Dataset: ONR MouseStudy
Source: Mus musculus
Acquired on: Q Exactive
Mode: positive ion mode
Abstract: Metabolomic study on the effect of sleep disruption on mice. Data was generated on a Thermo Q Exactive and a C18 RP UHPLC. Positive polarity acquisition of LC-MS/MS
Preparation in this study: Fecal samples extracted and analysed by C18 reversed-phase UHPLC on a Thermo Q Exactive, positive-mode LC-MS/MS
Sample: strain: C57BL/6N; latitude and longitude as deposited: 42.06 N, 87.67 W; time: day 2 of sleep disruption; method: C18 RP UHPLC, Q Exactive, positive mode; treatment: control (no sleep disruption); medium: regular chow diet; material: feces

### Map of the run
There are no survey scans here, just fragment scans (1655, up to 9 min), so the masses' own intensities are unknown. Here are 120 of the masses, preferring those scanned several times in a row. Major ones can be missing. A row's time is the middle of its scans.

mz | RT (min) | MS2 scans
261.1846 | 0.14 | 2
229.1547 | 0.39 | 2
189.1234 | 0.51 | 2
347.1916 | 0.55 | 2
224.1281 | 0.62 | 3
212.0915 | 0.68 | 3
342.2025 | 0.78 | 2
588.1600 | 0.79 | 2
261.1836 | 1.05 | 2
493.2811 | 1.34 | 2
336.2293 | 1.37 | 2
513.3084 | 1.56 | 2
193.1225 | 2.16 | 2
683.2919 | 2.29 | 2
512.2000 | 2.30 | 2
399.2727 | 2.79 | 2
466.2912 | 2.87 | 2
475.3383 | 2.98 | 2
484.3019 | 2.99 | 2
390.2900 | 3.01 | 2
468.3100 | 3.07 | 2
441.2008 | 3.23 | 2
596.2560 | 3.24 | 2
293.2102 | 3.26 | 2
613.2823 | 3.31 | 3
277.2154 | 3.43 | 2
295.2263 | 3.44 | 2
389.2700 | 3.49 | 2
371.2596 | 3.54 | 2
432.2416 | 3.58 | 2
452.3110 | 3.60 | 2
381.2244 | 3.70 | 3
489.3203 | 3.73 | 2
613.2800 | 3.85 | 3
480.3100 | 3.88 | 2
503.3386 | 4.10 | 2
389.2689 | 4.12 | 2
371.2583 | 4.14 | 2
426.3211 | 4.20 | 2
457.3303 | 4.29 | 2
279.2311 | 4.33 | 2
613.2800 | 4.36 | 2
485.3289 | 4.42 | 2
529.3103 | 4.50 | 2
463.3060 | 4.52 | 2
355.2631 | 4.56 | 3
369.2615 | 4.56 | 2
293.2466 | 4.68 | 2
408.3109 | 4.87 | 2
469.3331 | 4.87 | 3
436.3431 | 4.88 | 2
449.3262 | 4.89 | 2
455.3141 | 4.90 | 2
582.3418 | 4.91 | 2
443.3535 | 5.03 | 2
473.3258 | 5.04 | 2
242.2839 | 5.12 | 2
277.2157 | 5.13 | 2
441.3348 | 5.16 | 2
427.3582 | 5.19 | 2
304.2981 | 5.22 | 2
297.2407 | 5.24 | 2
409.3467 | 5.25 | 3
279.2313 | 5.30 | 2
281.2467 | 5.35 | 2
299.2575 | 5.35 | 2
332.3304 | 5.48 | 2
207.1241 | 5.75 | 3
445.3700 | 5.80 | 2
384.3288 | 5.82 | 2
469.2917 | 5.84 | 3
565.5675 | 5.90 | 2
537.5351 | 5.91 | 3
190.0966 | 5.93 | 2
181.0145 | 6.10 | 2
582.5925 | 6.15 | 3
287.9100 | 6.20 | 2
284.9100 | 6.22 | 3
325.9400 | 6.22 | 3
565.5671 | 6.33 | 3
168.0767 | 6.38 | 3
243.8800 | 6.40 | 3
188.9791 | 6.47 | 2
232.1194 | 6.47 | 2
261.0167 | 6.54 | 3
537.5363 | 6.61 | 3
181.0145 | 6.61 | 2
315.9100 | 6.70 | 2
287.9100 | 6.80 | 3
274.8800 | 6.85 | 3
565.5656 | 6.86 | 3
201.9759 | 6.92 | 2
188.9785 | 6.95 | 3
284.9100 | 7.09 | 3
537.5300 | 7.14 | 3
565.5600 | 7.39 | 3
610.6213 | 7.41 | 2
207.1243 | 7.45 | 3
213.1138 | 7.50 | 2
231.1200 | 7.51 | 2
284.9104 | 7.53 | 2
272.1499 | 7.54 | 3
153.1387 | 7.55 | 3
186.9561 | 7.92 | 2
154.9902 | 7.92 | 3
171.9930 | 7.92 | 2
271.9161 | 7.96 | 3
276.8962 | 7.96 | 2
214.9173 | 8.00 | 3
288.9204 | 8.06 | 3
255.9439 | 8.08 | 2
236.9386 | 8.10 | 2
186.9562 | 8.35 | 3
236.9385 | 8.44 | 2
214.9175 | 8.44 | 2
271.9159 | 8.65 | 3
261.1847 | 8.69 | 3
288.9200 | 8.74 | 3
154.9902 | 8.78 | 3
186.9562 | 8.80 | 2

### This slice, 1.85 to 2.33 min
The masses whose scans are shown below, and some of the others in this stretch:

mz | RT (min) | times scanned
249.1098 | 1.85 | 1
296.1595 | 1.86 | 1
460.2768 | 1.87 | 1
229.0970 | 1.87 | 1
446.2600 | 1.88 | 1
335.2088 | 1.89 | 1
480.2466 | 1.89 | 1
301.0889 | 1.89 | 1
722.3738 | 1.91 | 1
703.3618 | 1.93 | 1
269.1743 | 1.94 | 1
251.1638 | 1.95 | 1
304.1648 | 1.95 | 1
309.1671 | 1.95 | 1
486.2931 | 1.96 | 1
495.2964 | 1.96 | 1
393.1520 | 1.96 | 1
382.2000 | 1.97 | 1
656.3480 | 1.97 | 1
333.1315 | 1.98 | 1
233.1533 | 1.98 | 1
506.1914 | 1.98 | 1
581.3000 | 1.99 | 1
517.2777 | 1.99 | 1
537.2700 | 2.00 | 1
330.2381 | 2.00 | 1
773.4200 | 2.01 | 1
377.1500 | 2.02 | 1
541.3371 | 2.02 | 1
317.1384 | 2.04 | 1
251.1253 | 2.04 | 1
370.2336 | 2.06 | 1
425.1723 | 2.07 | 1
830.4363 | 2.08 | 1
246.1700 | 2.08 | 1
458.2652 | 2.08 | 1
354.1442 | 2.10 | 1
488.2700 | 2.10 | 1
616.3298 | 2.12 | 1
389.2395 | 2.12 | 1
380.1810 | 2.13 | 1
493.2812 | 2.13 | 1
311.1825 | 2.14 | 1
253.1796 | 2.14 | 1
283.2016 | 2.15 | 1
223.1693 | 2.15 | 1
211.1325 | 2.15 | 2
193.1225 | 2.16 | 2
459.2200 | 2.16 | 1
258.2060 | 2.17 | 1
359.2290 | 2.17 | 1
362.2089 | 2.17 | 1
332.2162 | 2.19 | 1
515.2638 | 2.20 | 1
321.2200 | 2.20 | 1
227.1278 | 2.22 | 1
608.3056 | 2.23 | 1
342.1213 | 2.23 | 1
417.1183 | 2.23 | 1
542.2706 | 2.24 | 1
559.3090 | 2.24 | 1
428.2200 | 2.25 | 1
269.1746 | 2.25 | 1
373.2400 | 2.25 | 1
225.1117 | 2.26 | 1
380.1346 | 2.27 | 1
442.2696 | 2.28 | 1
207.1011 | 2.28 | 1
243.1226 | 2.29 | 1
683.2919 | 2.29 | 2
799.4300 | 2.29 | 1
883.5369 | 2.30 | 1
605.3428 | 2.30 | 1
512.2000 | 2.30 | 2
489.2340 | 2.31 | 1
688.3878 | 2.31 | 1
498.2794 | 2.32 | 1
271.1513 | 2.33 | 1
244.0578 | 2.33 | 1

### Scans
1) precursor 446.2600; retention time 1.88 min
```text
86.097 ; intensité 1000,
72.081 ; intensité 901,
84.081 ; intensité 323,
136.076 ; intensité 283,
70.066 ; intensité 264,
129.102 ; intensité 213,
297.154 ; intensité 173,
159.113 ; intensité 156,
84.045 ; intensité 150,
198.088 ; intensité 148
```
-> Tentative composition C19H36N5O7+. (p = 0.84).
Peak assignments:
  70.066 C4H8N+
  72.081 C4H10N+
  84.045 C4H6NO+
  84.081 C5H10N+
  86.097 C5H12N+
  129.102 C6H13N2O+
  136.076 C8H10NO+
  159.113 C7H15N2O2+
  198.088 C8H12N3O3+

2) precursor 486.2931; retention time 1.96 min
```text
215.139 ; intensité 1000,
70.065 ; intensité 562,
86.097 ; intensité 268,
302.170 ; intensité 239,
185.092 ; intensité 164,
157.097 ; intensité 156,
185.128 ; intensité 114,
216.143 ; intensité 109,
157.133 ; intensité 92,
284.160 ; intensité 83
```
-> Ion C22H40N5O7+, likely [M+H]+ of C22H39N5O7; structure open. (p = 1.00). Likely class: Polypeptides.
Peak assignments:
  70.065 C4H8N+
  86.097 C5H12N+
  157.097 C7H13N2O2+
  157.133 C8H17N2O+
  185.092 C8H13N2O3+
  185.128 C9H17N2O2+
  215.139 C10H19N2O3+
  284.160 C13H22N3O4+
  302.170 C13H24N3O5+ loss of C9H16N2O2
Possible structures for C22H39N5O7 [M+H]+ (probability):
  CC(C)CC(NC(=O)C(C)N)C(=O)NC(CO)C(=O)N1CCCC1C(=O)NC(C(=O)O)C(C)C (in silico), p=0.06
  CC(C)CC(N)C(=O)NC(C)C(=O)NC(CO)C(=O)N1CCCC1C(=O)NC(C(=O)O)C(C)C (in silico), p=0.06
  none of these, p=0.88

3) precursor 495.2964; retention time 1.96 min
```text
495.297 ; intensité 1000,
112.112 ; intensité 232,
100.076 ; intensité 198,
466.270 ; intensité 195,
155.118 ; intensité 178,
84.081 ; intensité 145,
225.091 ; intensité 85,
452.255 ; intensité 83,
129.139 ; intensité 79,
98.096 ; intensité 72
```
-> Ion C28H39N4O4+, likely [M+H]+ of C28H38N4O4; structure open. (p = 0.98). Likely class: Macrolactams.
Peak assignments:
  84.081 C5H10N+
  98.096 C6H12N+
  100.076 C5H10NO+
  112.112 C7H14N+
  129.139 C7H17N2+
  155.118 C8H15N2O+
  225.091 C15H13O2+
  452.255 C26H34N3O4+ loss of C2H5N
  466.270 C27H36N3O4+ loss of CH3N
  495.297 C28H39N4O4+ precursor
Possible structures for C28H38N4O4 [M+H]+ (probability):
  O=C1CC2NCCCNCCCCN(CCCN1)C(=O)CCc1ccc(O)c(c1)Oc1ccc2cc1 (in silico), p=0.18
  none of these, p=0.82

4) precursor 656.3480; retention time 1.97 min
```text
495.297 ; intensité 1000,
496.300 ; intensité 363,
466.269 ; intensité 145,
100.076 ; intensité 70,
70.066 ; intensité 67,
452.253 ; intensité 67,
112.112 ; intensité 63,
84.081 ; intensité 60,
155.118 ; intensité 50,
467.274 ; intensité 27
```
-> Fragments with one fitting formula: 112.112 C7H14N+, 84.081 C5H10N+, 70.066 C4H8N+.

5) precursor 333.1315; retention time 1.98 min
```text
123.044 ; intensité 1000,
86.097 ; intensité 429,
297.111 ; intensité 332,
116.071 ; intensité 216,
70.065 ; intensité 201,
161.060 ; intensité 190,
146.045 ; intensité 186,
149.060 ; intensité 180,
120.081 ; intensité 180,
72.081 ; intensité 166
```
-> Mass differences fit 2 H2O to 297.111. Fragments with one fitting formula: 120.081 C8H10N+, 116.071 C5H10NO2+, 86.097 C5H12N+, 72.081 C4H10N+, 70.065 C4H8N+. Often a marker: 120.081 (phenylalanine immonium), 86.097 (leucine or isoleucine immonium), 70.065 (proline immonium); isomers are possible.

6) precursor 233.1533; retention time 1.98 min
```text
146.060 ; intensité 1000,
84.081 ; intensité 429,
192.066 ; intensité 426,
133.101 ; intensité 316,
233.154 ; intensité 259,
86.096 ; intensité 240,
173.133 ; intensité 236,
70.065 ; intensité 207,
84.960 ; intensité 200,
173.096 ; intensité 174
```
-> Mass differences fit C2H4O2 to 173.133. Fragments with one fitting formula: 173.133 C13H17+, 133.101 C10H13+, 86.096 C5H12N+, 84.081 C5H10N+, 70.065 C4H8N+. Often a marker: 86.096 (leucine or isoleucine immonium), 84.081 (lysine or pipecolate immonium), 70.065 (proline immonium); isomers are possible.

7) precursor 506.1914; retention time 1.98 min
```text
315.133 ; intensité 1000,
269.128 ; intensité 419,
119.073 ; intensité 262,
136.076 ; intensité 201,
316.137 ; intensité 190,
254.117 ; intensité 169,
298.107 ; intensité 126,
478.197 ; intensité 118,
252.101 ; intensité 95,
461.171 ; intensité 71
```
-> Ion C27H28N3O7+, likely [M+H]+ of C27H27N3O7; structure open. (p = 0.99). Likely class: Carboxylic acids and derivatives.
Peak assignments:
  119.073 C8H9N+•
  136.076 C8H10NO+
  252.101 C16H14NO2+
  254.117 C16H16NO2+
  269.128 C16H17N2O2+
  298.107 C17H16NO4+
  315.133 C17H19N2O4+ loss of C10H9NO3
  461.171 C26H25N2O6+ loss of CH3NO
  478.197 C26H28N3O6+ loss of CO
Possible structures for C27H27N3O7 [M+H]+ (probability):
  NC1Cc2ccc(O)c(c2)Oc2ccc(cc2)CC(C(=O)O)NC(=O)C(Cc2ccc(O)cc2)NC1=O (in silico), p=0.14
  NC1Cc2ccc(cc2)Oc2cc(ccc2O)CC(C(=O)O)N=C(O)C(Cc2ccc(O)cc2)N=C1O (in silico), p=0.03
  none of these, p=0.83

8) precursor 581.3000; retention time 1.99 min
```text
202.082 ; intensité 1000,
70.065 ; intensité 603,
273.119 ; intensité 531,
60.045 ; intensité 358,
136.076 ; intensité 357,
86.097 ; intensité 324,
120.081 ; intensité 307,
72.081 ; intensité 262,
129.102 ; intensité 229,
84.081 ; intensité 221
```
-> Fragments with one fitting formula: 120.081 C8H10N+, 86.097 C5H12N+, 84.081 C5H10N+, 72.081 C4H10N+, 70.065 C4H8N+, 60.045 C2H6NO+. Often a marker: 120.081 (phenylalanine immonium), 86.097 (leucine or isoleucine immonium), 84.081 (lysine or pipecolate immonium); isomers are possible.

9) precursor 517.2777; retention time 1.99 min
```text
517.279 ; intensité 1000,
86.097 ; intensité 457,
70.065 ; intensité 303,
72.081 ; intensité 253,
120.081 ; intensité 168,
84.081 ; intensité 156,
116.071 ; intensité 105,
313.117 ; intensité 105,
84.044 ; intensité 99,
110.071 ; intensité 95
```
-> Elutes with scan 3, and the two masses fit one molecule, C28H38N4O4, as [M+H]+ there and [M+Na]+ here. That would make the ion C28H38N4NaO4+.
Peak assignments:
  70.065 C4H8N+
  72.081 C4H10N+
  84.044 C4H6NO+
  84.081 C5H10N+
  86.097 C5H12N+
  110.071 C5H8N3+
  116.071 C5H10NO2+
  120.081 C8H10N+
  517.279 C28H38N4NaO4+ precursor

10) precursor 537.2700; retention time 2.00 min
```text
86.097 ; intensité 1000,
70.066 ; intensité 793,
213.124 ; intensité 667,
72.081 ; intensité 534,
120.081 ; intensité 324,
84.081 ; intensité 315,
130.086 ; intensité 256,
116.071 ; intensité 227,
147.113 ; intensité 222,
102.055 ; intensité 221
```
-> Ranked ion formulas (unconfirmed): C32H38N2NaO4+, score 0.31. Fragments with one fitting formula: 147.113 C6H15N2O2+, 120.081 C8H10N+, 116.071 C5H10NO2+, 102.055 C4H8NO2+, 86.097 C5H12N+, 84.081 C5H10N+, 72.081 C4H10N+, 70.066 C4H8N+. Often a marker: 120.081 (phenylalanine immonium), 86.097 (leucine or isoleucine immonium), 84.081 (lysine or pipecolate immonium); isomers are possible.

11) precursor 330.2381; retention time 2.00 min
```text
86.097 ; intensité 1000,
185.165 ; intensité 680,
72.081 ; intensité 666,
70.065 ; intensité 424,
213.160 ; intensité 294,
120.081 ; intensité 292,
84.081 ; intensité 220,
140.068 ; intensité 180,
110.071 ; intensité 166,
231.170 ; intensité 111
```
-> Ion C16H32N3O4+, likely [M+H]+ of C16H31N3O4; structure open. (p = 0.97).
Peak assignments:
  70.065 C4H8N+
  72.081 C4H10N+
  84.081 C5H10N+
  86.097 C5H12N+
  110.071 C5H8N3+
  120.081 C8H10N+
  185.165 C10H21N2O+ loss of C6H11NO3
  213.160 C11H21N2O2+ loss of C5H11NO2
  231.170 C11H23N2O3+ loss of C5H9NO
Possible structures for C16H31N3O4 [M+H]+ (probability):
  Leu-Val-Val, CC(C)CC(N)C(=O)NC(C(=O)NC(C(=O)O)C(C)C)C(C)C, p=0.11
  Ile-Val-Val, CCC(C)C(N)C(=O)NC(C(=O)NC(C(=O)O)C(C)C)C(C)C, p=0.05
  Val-Ile-Val, CCC(C)C(NC(=O)C(N)C(C)C)C(=O)NC(C(=O)O)C(C)C, p=0.05
  Val-Leu-Val, CC(C)CC(NC(=O)C(N)C(C)C)C(=O)NC(C(=O)O)C(C)C, p=0.03
  none of these, p=0.76

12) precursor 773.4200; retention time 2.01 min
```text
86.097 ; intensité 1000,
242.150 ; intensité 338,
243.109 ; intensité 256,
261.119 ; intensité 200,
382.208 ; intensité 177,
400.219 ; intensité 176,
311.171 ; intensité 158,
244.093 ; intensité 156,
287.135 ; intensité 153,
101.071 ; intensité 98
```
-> Tentative composition C32H57N10O12+. (p = 0.52).
Peak assignments:
  86.097 C5H12N+
  101.071 C4H9N2O+
  242.150 C11H20N3O3+

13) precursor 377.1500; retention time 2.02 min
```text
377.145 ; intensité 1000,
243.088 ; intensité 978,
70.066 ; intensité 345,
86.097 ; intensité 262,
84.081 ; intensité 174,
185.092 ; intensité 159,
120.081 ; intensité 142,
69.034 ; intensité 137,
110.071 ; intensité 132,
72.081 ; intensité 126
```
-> Fragments with one fitting formula: 120.081 C8H10N+, 86.097 C5H12N+, 84.081 C5H10N+, 72.081 C4H10N+, 70.066 C4H8N+, 69.034 C4H5O+. Often a marker: 86.097 (leucine or isoleucine immonium), 84.081 (lysine or pipecolate immonium), 70.066 (proline immonium); isomers are possible.

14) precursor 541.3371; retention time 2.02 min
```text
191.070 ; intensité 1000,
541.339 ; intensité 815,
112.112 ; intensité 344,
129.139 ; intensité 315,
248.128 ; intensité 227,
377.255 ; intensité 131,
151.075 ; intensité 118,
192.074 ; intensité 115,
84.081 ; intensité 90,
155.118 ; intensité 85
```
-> Ion C30H45N4O5+, likely [M+H]+ of C30H44N4O5; structure open. (p = 0.90).
Peak assignments:
  84.081 C5H10N+
  112.112 C7H14N+
  129.139 C7H17N2+
  151.075 C9H11O2+
  155.118 C8H15N2O+
  191.070 C11H11O3+
  248.128 C14H18NO3+
  377.255 C20H33N4O3+ loss of C10H12O2
  541.339 C30H45N4O5+ precursor

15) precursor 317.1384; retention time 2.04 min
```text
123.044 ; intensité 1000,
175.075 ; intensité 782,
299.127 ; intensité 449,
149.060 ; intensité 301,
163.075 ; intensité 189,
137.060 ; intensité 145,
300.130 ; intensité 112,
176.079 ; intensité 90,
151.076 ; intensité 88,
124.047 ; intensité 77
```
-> Ion formula C18H21O5+; adduct and structure open. (p = 1.00).
Peak assignments:
  123.044 C7H7O2+ loss of C11H14O3
  137.060 C8H9O2+ loss of C10H12O3
  149.060 C9H9O2+ loss of C9H12O3
  151.076 C9H11O2+ loss of C9H10O3
  163.075 C10H11O2+ loss of C8H10O3
  175.075 C11H11O2+ loss of C7H10O3
  299.127 C18H19O4+ loss of H2O

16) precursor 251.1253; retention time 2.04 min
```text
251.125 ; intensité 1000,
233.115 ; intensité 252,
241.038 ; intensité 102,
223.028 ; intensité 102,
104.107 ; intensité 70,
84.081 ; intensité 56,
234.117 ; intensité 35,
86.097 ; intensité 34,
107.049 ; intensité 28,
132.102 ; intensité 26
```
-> Mass differences fit H2O to 233.115. Fragments with one fitting formula: 104.107 C5H14NO+, 86.097 C5H12N+, 84.081 C5H10N+. Often a marker: 104.107 (choline), 84.081 (lysine or pipecolate immonium); isomers are possible.

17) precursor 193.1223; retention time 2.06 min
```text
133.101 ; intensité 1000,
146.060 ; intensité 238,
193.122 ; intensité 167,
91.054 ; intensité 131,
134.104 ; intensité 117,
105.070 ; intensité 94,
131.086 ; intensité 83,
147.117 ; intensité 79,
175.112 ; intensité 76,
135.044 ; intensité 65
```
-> Ion formula C12H17O2+; adduct and structure open. (p = 1.00).
Peak assignments:
  91.054 C7H7+ loss of C5H10O2
  105.070 C8H9+ loss of C4H8O2
  131.086 C10H11+ loss of C2H6O2
  133.101 C10H13+ loss of C2H4O2
  135.044 C8H7O2+ loss of C4H10
  147.117 C11H15+ loss of CH2O2
  175.112 C12H15O+ loss of H2O
  193.122 C12H17O2+ precursor
Possible structures for C12H16O2 [M+H]+ (probability):
  CC(=O)OC1CC2CC1C1CC=CC21, p=0.11
  C=C(C)C1C=CC2(C)OC(=O)CC2C1, p=0.06
  none of these, p=0.83

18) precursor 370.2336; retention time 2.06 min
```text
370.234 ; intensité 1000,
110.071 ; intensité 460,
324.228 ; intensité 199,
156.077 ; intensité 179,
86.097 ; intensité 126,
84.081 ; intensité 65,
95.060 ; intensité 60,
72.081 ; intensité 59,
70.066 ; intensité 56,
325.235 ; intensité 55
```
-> Tentative composition C18H32N3O5+. (p = 0.84).
Peak assignments:
  70.066 C4H8N+
  72.081 C4H10N+
  84.081 C5H10N+
  86.097 C5H12N+
  95.060 C5H7N2+
  110.071 C5H8N3+
  156.077 C6H10N3O2+
  324.228 C17H30N3O3+ loss of CH2O2
  325.235 C17H31N3O3+•
  370.234 C18H32N3O5+ precursor

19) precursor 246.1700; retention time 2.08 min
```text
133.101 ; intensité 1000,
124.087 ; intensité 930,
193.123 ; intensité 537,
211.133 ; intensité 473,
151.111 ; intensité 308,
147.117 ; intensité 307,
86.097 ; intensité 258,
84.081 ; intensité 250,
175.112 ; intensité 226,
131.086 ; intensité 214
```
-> Ion formula C12H24NO4+; adduct and structure open. (p = 1.00).
Peak assignments:
  131.086 C10H11+
  133.101 C10H13+
  147.117 C11H15+
  151.111 C10H15O+
  175.112 C12H15O+
  193.123 C12H17O2+ loss of 2 H2O + NH3
  211.133 C12H19O3+ loss of H2O + NH3

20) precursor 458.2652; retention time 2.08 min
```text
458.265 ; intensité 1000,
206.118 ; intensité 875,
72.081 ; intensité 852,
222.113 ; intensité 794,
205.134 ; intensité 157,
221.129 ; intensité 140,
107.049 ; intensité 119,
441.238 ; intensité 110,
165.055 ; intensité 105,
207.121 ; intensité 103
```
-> Ion C25H36N3O5+, likely [M+H]+ of C25H35N3O5; structure open. (p = 0.99). Likely class: Phenols.
Peak assignments:
  72.081 C4H10N+
  107.049 C7H7O+
  165.055 C9H9O3+
  205.134 C12H17N2O+
  206.118 C12H16NO2+
  221.129 C12H17N2O2+
  222.113 C12H16NO3+
  441.238 C25H33N2O5+ loss of NH3
  458.265 C25H36N3O5+ precursor
Possible structures for C25H35N3O5 [M+H]+ (probability):
  NCCCCN(CCCNC(=O)CCc1ccc(O)cc1)C(=O)CCc1ccc(O)c(O)c1 (in silico), p=0.10
  NCCCCN(CCCNC(=O)CCc1ccc(O)c(O)c1)C(=O)CCc1ccc(O)cc1 (in silico), p=0.06
  none of these, p=0.84

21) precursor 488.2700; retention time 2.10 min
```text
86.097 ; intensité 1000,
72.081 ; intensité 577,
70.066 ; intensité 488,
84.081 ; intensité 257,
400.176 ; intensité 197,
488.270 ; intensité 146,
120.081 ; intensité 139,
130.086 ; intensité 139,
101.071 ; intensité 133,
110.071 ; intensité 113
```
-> Ion C21H38N5O8+, likely [M+H]+ of C21H37N5O8; structure open. (p = 0.90).
Peak assignments:
  70.066 C4H8N+
  72.081 C4H10N+
  84.081 C5H10N+
  86.097 C5H12N+
  101.071 C4H9N2O+
  110.071 C5H8N3+
  120.081 C8H10N+
  130.086 C6H12NO2+
  488.270 C21H38N5O8+ precursor

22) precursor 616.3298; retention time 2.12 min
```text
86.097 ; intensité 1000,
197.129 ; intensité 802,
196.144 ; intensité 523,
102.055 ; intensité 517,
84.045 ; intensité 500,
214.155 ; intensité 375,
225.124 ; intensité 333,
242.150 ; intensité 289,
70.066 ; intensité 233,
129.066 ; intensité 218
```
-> Ion C26H46N7O10+, likely [M+H]+ of C26H45N7O10; structure open. (p = 0.97).
Peak assignments:
  70.066 C4H8N+
  84.045 C4H6NO+
  86.097 C5H12N+
  102.055 C4H8NO2+
  129.066 C5H9N2O2+
  196.144 C10H18N3O+
  197.129 C10H17N2O2+
  214.155 C10H20N3O2+
  225.124 C11H17N2O3+
  242.150 C11H20N3O3+

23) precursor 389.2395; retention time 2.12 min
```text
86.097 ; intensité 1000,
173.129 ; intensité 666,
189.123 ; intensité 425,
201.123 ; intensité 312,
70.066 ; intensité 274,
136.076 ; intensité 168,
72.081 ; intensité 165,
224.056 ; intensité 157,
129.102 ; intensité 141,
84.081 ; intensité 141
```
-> Ion C17H33N4O6+, likely [M+H]+ of C17H32N4O6; structure open. (p = 0.93). Likely class: Polypeptides.
Peak assignments:
  70.066 C4H8N+
  72.081 C4H10N+
  84.081 C5H10N+
  86.097 C5H12N+
  129.102 C6H13N2O+
  136.076 C8H10NO+
  173.129 C8H17N2O2+
  189.123 C8H17N2O3+
  201.123 C9H17N2O3+ loss of C8H16N2O3
Possible structures for C17H32N4O6 [M+H]+ (probability):
  CC(C)CC(NC(=O)C(N)CO)C(=O)NC(CC(C)C)C(=O)NCC(=O)O (in silico), p=0.12
  CCC(C)C(NC(=O)C(N)CO)C(=O)NC(CC(C)C)C(=O)NCC(=O)O (in silico), p=0.03
  none of these, p=0.85

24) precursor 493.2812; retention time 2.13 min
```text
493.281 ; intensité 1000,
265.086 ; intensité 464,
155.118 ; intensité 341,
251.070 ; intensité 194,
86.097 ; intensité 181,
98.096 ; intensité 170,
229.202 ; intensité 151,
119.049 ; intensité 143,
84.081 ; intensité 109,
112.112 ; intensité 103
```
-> [M+H]+ of C28H36N4O4; a weak lead is O=C1C2c3cc(ccc3OC2c2ccc(O)cc2)C2CC(O)=NCCCN1CCCCNCCCN2 or something close to it. (p = 0.51).
Peak assignments:
  84.081 C5H10N+
  86.097 C5H12N+
  98.096 C6H12N+
  112.112 C7H14N+
  119.049 C8H7O+
  155.118 C8H15N2O+
  229.202 C11H25N4O+
  251.070 C16H11O3+
  265.086 C17H13O3+
  493.281 C28H37N4O4+ precursor
Possible structures for C28H36N4O4 [M+H]+ (probability):
  O=C1C2c3cc(ccc3OC2c2ccc(O)cc2)C2CC(O)=NCCCN1CCCCNCCCN2, p=0.35
  O=C1CC2NCCCNCCCCN(CCCN1)C(=O)C=Cc1ccc(O)c(c1)Oc1ccc2cc1, p=0.12
  O=C1CC2NCCCNCCCCN(CCCN1)C(=O)C1c3c(cccc32)OC1c1ccc(O)cc1, p=0.11
  O=C1CC2NCCCCNCCCN(CCCN1)C(=O)C1c3cc2ccc3OC1c1ccc(O)cc1, p=0.06
  none of these, p=0.36

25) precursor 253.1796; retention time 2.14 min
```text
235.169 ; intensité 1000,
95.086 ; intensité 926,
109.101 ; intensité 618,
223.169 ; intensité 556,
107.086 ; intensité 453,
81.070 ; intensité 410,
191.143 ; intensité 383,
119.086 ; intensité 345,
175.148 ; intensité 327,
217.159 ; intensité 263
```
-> Ion C15H25O3+, likely [M+H]+ of C15H24O3; structure open. (p = 0.88).
Peak assignments:
  81.070 C6H9+ loss of C9H16O3
  95.086 C7H11+ loss of C8H14O3
  107.086 C8H11+ loss of C7H14O3
  109.101 C8H13+ loss of C7H12O3
  119.086 C9H11+ loss of C6H14O3
  175.148 C13H19+ loss of C2H6O3
  191.143 C13H19O+ loss of C2H6O2
  217.159 C15H21O+ loss of 2 H2O
  223.169 C14H23O2+ loss of CH2O
  235.169 C15H23O2+ loss of H2O

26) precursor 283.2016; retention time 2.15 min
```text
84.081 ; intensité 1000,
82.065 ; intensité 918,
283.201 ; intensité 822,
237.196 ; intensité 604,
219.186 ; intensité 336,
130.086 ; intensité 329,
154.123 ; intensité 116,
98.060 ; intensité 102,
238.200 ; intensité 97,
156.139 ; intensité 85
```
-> Ion formula C15H27N2O3+; adduct and structure open. (p = 0.96). Likely class: Carboxylic acids and derivatives.
Peak assignments:
  82.065 C5H8N+
  84.081 C5H10N+ loss of C10H17NO3
  98.060 C5H8NO+ loss of C10H19NO2
  130.086 C6H12NO2+ loss of C9H15NO
  154.123 C9H16NO+ loss of C6H11NO2
  156.139 C9H18NO+ loss of C6H9NO2
  219.186 C14H23N2+ loss of CH2O2 + H2O
  237.196 C14H25N2O+ loss of CH2O2
  283.201 C15H27N2O3+ precursor

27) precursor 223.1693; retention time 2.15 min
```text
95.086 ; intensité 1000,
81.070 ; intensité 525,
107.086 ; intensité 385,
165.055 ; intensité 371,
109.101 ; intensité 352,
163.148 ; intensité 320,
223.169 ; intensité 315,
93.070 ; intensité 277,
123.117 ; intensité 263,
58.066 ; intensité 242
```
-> Ion formula C14H23O2+; adduct and structure open. (p = 0.99).
Peak assignments:
  81.070 C6H9+ loss of C8H14O2
  93.070 C7H9+ loss of C7H14O2
  95.086 C7H11+ loss of C7H12O2
  107.086 C8H11+ loss of C6H12O2
  109.101 C8H13+ loss of C6H10O2
  123.117 C9H15+ loss of C5H8O2
  163.148 C12H19+ loss of C2H4O2
  223.169 C14H23O2+ precursor
Possible structures for C14H22O2 [M+H]+ (probability):
  14-methyl-1-oxacyclotetradeca-3,5-dien-2-one, CC1CCCCCCCC=CC=CC(=O)O1, p=0.05
  13-ethyl-1-oxacyclotrideca-6,9-dien-2-one, CCC1CCC=CCC=CCCCC(=O)O1, p=0.04
  none of these, p=0.91

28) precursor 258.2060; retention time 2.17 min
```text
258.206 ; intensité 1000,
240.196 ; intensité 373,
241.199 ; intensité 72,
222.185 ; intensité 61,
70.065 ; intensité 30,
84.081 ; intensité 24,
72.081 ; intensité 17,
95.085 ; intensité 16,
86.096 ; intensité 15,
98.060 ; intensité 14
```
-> Ion C14H28NO3+, likely [M+H]+ of C14H27NO3; structure open. (p = 0.94).
Peak assignments:
  70.065 C4H8N+ loss of C10H20O3
  72.081 C4H10N+ loss of C10H18O3
  84.081 C5H10N+ loss of C9H18O3
  95.085 C7H11+ loss of C7H17NO3
  222.185 C14H24NO+ loss of 2 H2O
  240.196 C14H26NO2+ loss of H2O
  258.206 C14H28NO3+ precursor
Possible structures for C14H27NO3 [M+H]+ (probability):
  CC1NC(CCCCCCCC(=O)O)CCC1O, p=0.21
  none of these, p=0.79

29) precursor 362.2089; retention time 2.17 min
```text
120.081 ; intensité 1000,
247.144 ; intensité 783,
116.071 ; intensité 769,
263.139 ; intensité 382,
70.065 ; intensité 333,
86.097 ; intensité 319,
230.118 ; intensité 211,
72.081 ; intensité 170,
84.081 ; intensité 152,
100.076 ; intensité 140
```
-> Ion C19H28N3O4+, likely [M+H]+ of C19H27N3O4; structure open. (p = 0.97).
Peak assignments:
  70.065 C4H8N+
  72.081 C4H10N+
  84.081 C5H10N+
  86.097 C5H12N+
  100.076 C5H10NO+
  116.071 C5H10NO2+
  120.081 C8H10N+
  230.118 C14H16NO2+ loss of C5H12N2O2
  247.144 C14H19N2O2+ loss of C5H9NO2
  263.139 C14H19N2O3+ loss of C5H9NO
Possible structures for C19H27N3O4 [M+H]+ (probability):
  NCCCCC(=O)NC(Cc1ccccc1)C(=O)N1CCCC1C(=O)O (in silico), p=0.17
  Val-Phe-Pro, CC(C)C(N)C(=O)NC(Cc1ccccc1)C(=O)N1CCCC1C(=O)O, p=0.04
  none of these, p=0.79

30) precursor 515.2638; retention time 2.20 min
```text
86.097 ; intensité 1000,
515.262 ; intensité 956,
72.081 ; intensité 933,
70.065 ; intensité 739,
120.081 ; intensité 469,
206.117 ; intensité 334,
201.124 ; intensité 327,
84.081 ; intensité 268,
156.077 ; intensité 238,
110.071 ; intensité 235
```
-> Comes out with scan 24, and together they fit one molecule, C28H36N4O4, as [M+H]+ there and [M+Na]+ here. That would make the ion C28H36N4NaO4+.
Peak assignments:
  70.065 C4H8N+
  72.081 C4H10N+
  84.081 C5H10N+
  86.097 C5H12N+
  110.071 C5H8N3+
  120.081 C8H10N+
  156.077 C6H10N3O2+
  206.117 C12H16NO2+
  515.262 C28H36N4NaO4+ precursor

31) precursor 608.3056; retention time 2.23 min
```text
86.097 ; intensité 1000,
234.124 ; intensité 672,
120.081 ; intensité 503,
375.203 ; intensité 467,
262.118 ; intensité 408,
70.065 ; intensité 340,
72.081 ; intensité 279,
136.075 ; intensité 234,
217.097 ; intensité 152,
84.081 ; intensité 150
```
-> Ion C27H42N7O9+, likely [M+H]+ of C27H41N7O9; structure open. (p = 0.97). Likely class: Polypeptides.
Peak assignments:
  70.065 C4H8N+
  72.081 C4H10N+
  84.081 C5H10N+
  86.097 C5H12N+
  120.081 C8H10N+
  136.075 C8H10NO+
  217.097 C12H13N2O2+
  234.124 C12H16N3O2+
  262.118 C13H16N3O3+

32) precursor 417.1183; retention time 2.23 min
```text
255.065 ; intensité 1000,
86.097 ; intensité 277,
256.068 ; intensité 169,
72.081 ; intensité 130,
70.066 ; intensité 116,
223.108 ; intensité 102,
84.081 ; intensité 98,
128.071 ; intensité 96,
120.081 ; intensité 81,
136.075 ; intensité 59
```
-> Mass differences fit C6H10O5 to 255.065. Fragments with one fitting formula: 120.081 C8H10N+, 86.097 C5H12N+, 84.081 C5H10N+, 72.081 C4H10N+, 70.066 C4H8N+. Often a marker: 86.097 (leucine or isoleucine immonium); isomers are possible.

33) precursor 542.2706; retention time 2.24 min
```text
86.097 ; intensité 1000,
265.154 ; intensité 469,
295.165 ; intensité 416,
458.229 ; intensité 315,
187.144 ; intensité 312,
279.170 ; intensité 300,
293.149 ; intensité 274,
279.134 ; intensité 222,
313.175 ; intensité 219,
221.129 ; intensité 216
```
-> Ion C25H40N3O10+, likely [M+H]+ of C25H39N3O10; structure open. (p = 0.94). Likely class: Carboxylic acids and derivatives.
Peak assignments:
  86.097 C5H12N+
  187.144 C9H19N2O2+
  221.129 C12H17N2O2+
  265.154 C14H21N2O3+
  279.134 C14H19N2O4+
  279.170 C15H23N2O3+
  293.149 C15H21N2O4+
  295.165 C15H23N2O4+
  313.175 C15H25N2O5+
  458.229 C24H32N3O6+
Possible structures for C25H39N3O10 [M+H]+ (probability):
  CC(C)CC(NC(=O)C(NCC(=O)C(O)C(O)C(O)CO)C(C)O)C(=O)NC(Cc1ccccc1)C(=O)O (in silico), p=0.16
  CCC(C)C(NC(=O)C(NCC(=O)C(O)C(O)C(O)CO)C(C)O)C(=O)NC(Cc1ccccc1)C(=O)O (in silico), p=0.03
  none of these, p=0.81

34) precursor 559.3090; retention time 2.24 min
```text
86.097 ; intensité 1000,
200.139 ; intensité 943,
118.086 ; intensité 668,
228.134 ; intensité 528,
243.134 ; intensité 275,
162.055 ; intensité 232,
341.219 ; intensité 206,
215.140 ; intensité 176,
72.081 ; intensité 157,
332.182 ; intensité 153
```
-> Ion C24H43N6O9+, likely [M+H]+ of C24H42N6O9; structure open. (p = 0.88).
Peak assignments:
  72.081 C4H10N+
  86.097 C5H12N+
  118.086 C5H12NO2+
  162.055 C9H8NO2+
  200.139 C9H18N3O2+
  215.140 C10H19N2O3+
  228.134 C10H18N3O3+
  332.182 C14H26N3O6+

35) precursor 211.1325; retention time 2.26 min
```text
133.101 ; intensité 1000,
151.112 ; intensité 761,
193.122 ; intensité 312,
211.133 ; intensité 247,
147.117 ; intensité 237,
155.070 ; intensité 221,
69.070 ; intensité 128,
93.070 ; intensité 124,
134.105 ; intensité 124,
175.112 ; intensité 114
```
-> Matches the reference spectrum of Jasmonic acid. Formula C12H18O3, ion [M+H]+, structure CCC=CCC1C(=O)CCC1CC(=O)O.
Peak assignments:
  69.070 C5H9+ (piece *CC=CCC)
  93.070 C7H9+ loss of C5H10O3
  133.101 C10H13+ loss of C2H6O3
  147.117 C11H15+ loss of CH2O2 + H2O
  151.112 C10H15O+ (piece *C1CCC(=O)C1CC=CCC)
  155.070 C8H11O3+ (piece *CC1C(=O)CCC1CC(=O)O)
  175.112 C12H15O+ loss of 2 H2O
  193.122 C12H17O2+ loss of H2O
  211.133 C12H19O3+ precursor

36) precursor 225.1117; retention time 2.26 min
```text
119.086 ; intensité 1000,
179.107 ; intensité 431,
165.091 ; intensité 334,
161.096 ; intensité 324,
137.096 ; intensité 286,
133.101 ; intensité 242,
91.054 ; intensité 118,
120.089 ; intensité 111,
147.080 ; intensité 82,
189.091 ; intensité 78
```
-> Ion formula C12H17O4+; adduct and structure open. (p = 1.00).
Peak assignments:
  91.054 C7H7+ loss of C5H10O4
  119.086 C9H11+ loss of C3H6O4
  133.101 C10H13+ loss of C2H4O4
  137.096 C9H13O+ loss of C3H4O3
  147.080 C10H11O+ loss of C2H6O3
  161.096 C11H13O+ loss of CH2O2 + H2O
  165.091 C10H13O2+ loss of C2H4O2
  179.107 C11H15O2+ loss of CH2O2
  189.091 C12H13O2+ loss of 2 H2O

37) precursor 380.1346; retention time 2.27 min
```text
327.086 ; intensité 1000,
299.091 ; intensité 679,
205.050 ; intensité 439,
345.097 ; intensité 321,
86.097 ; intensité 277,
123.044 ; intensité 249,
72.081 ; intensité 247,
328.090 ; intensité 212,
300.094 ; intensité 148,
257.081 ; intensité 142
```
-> Ion formula C18H22NO8+; adduct and structure open. (p = 0.97).
Peak assignments:
  123.044 C7H7O2+
  205.050 C11H9O4+ loss of C7H13NO4
  257.081 C15H13O4+ loss of C3H9NO4
  299.091 C17H15O5+
  327.086 C18H15O6+ loss of 2 H2O + NH3
  345.097 C18H17O7+ loss of H2O + NH3

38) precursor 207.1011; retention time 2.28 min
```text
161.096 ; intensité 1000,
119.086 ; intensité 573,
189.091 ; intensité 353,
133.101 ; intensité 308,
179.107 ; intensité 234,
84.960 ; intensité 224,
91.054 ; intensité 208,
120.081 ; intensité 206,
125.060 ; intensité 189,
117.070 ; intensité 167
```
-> Formula only (level 4): ion C12H15O3+; adduct uncertain.
Peak assignments:
  91.054 C7H7+ loss of C5H8O3
  117.070 C9H9+ loss of C3H6O3
  119.086 C9H11+ loss of C3H4O3
  125.060 C7H9O2+ loss of C5H6O
  133.101 C10H13+ loss of C2H2O3
  161.096 C11H13O+ loss of CH2O2
  179.107 C11H15O2+ loss of CO
  189.091 C12H13O2+ loss of H2O

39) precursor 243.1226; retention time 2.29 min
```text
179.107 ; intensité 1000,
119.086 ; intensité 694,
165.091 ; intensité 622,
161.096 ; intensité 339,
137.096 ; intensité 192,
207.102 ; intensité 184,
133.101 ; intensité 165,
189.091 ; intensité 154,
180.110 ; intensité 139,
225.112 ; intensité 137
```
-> Ion C12H19O5+, likely [M+H]+ of C12H18O5; structure open. (p = 0.88).
Peak assignments:
  119.086 C9H11+ loss of C3H8O5
  133.101 C10H13+ loss of C2H6O5
  137.096 C9H13O+ loss of C3H6O4
  161.096 C11H13O+
  165.091 C10H13O2+ loss of C2H6O3
  179.107 C11H15O2+ loss of CH2O2 + H2O
  189.091 C12H13O2+ loss of 3 H2O
  207.102 C12H15O3+ loss of 2 H2O
  225.112 C12H17O4+ loss of H2O

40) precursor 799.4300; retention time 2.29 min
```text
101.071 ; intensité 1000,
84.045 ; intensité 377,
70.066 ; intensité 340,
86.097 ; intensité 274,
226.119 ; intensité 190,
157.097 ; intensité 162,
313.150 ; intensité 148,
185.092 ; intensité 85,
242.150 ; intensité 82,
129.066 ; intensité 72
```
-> Ion C34H59N10O12+, likely [M+H]+ of C34H58N10O12; structure open. (p = 0.92).
Peak assignments:
  70.066 C4H8N+
  84.045 C4H6NO+
  86.097 C5H12N+
  101.071 C4H9N2O+
  129.066 C5H9N2O2+
  157.097 C7H13N2O2+
  185.092 C8H13N2O3+
  226.119 C10H16N3O3+
  242.150 C11H20N3O3+

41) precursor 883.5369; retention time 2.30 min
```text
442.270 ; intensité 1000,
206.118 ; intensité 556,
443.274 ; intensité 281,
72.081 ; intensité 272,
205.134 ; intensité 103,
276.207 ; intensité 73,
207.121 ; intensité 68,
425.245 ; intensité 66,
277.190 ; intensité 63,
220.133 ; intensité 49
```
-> Ion formula C50H71N6O8+; adduct and structure open. (p = 0.91).
Peak assignments:
  72.081 C4H10N+
  205.134 C12H17N2O+
  206.118 C12H16NO2+
  220.133 C13H18NO2+
  276.207 C16H26N3O+
  442.270 C25H36N3O4+

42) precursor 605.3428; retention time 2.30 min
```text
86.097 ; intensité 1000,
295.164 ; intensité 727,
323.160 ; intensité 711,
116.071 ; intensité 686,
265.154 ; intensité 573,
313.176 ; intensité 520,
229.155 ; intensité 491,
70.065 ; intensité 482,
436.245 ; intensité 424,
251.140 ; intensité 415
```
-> Ion C27H49N4O11+, likely [M+H]+ of C27H48N4O11; structure open. (p = 0.91). Likely class: Carboxylic acids and derivatives.
Peak assignments:
  70.065 C4H8N+
  86.097 C5H12N+
  116.071 C5H10NO2+
  229.155 C11H21N2O3+
  251.140 C13H19N2O3+
  265.154 C14H21N2O3+
  295.164 C15H23N2O4+
  313.176 C15H25N2O5+
  323.160 C16H23N2O5+

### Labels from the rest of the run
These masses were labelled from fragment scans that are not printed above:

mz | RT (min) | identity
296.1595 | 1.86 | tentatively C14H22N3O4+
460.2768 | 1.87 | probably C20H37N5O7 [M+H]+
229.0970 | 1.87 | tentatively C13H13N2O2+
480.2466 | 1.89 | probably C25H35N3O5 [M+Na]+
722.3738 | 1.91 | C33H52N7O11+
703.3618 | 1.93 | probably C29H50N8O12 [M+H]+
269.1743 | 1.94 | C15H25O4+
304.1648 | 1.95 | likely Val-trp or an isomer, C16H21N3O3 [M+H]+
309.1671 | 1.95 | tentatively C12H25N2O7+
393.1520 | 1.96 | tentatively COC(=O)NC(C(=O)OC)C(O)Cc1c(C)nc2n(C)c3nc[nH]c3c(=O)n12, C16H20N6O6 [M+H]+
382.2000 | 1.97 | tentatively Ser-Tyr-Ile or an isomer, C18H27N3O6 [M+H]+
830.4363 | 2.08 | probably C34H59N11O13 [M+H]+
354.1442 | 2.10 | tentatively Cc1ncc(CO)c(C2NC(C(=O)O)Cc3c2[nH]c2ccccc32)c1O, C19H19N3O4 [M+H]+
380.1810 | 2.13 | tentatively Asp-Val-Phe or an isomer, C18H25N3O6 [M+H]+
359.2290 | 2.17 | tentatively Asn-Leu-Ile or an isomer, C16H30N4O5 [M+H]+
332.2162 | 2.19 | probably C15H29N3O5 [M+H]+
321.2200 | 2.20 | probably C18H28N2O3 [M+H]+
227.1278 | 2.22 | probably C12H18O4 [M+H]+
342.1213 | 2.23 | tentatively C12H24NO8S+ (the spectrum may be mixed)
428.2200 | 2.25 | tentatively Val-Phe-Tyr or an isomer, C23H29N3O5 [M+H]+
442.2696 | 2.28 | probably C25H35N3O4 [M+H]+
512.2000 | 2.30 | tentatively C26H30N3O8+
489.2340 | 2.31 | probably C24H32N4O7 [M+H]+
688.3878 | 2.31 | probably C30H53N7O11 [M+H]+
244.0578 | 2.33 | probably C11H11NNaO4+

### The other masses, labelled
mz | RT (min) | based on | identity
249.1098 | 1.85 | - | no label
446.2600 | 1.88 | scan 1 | tentatively C19H36N5O7+
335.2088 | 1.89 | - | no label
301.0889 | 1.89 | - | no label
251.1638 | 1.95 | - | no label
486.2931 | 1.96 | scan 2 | probably C22H39N5O7 [M+H]+
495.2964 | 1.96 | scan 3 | probably C28H38N4O4 [M+H]+
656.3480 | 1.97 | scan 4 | no label
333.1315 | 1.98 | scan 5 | no label
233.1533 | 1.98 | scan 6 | no label
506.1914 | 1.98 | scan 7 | probably C27H27N3O7 [M+H]+
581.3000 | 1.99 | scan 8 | no label
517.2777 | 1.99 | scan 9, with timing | probably [M+Na]+ of the molecule that gives 495.2964 (C28H38N4O4)
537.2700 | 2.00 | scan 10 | no label
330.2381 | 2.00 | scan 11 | probably C16H31N3O4 [M+H]+
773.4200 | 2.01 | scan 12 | tentatively C32H57N10O12+
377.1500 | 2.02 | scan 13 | no label
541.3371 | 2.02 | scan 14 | probably C30H44N4O5 [M+H]+
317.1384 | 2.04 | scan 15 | C18H21O5+
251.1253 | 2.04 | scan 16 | no label
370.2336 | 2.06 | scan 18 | tentatively C18H32N3O5+
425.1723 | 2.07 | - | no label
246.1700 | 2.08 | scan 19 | C12H24NO4+
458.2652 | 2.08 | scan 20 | probably C25H35N3O5 [M+H]+
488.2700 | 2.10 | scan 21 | probably C21H37N5O8 [M+H]+
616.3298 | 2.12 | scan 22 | probably C26H45N7O10 [M+H]+
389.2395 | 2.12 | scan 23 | probably C17H32N4O6 [M+H]+
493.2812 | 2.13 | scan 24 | tentatively O=C1C2c3cc(ccc3OC2c2ccc(O)cc2)C2CC(O)=NCCCN1CCCCNCCCN2 or an isomer, C28H36N4O4 [M+H]+
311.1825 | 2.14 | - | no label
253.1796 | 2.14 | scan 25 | probably C15H24O3 [M+H]+
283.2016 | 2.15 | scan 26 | C15H27N2O3+
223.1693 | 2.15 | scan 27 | C14H23O2+
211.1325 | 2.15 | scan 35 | putatively Jasmonic acid, C12H18O3 [M+H]+
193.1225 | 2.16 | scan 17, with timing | probably [M+H-H2O]+ of the molecule that gives 211.1325 (putatively Jasmonic acid)
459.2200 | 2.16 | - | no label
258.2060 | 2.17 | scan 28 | probably C14H27NO3 [M+H]+
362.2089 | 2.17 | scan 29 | probably C19H27N3O4 [M+H]+
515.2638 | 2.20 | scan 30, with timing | probably [M+Na]+ of the molecule that gives 493.2812 (C28H36N4O4)
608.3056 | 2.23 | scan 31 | probably C27H41N7O9 [M+H]+
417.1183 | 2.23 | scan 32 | no label
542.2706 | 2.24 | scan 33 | probably C25H39N3O10 [M+H]+
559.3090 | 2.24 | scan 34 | probably C24H42N6O9 [M+H]+
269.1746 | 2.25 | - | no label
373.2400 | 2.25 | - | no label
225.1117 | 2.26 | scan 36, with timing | probably [M+H-H2O]+ of the molecule that gives 243.1226 (C12H18O5)
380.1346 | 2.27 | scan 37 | C18H22NO8+
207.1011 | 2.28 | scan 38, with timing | probably [M+H-2H2O]+ of the molecule that gives 243.1226 (C12H18O5)
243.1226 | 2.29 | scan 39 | probably C12H18O5 [M+H]+
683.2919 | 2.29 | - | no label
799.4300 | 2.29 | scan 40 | probably C34H58N10O12 [M+H]+
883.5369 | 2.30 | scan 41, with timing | probably [2M+H]+ of the molecule that gives 442.2696 (C25H35N3O4)
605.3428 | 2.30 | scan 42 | probably C27H48N4O11 [M+H]+
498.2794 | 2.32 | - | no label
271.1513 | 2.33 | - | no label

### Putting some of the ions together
- At 1.96 min, 2 masses probably come from one molecule, C28H38N4O4: 495.2964 [M+H]+ and 517.2777 [M+Na]+.
- At 2.13 min, 2 masses probably come from one molecule, tentatively O=C1C2c3cc(ccc3OC2c2ccc(O)cc2)C2CC(O)=NCCCN1CCCCNCCCN2 or an isomer (C28H36N4O4): 493.2812 [M+H]+ and 515.2638 [M+Na]+.
- At 2.15 min, 2 masses probably come from one molecule, putatively Jasmonic acid (C12H18O3): 211.1325 [M+H]+ and 193.1225 [M+H-H2O]+.
- At 2.28 min, 2 masses probably come from one molecule, C25H35N3O4: 442.2696 [M+H]+ and 883.5369 [2M+H]+.
- At 2.29 min, 3 masses probably come from one molecule, C12H18O5: 243.1226 [M+H]+, 225.1117 [M+H-H2O]+ and 207.1011 [M+H-2H2O]+.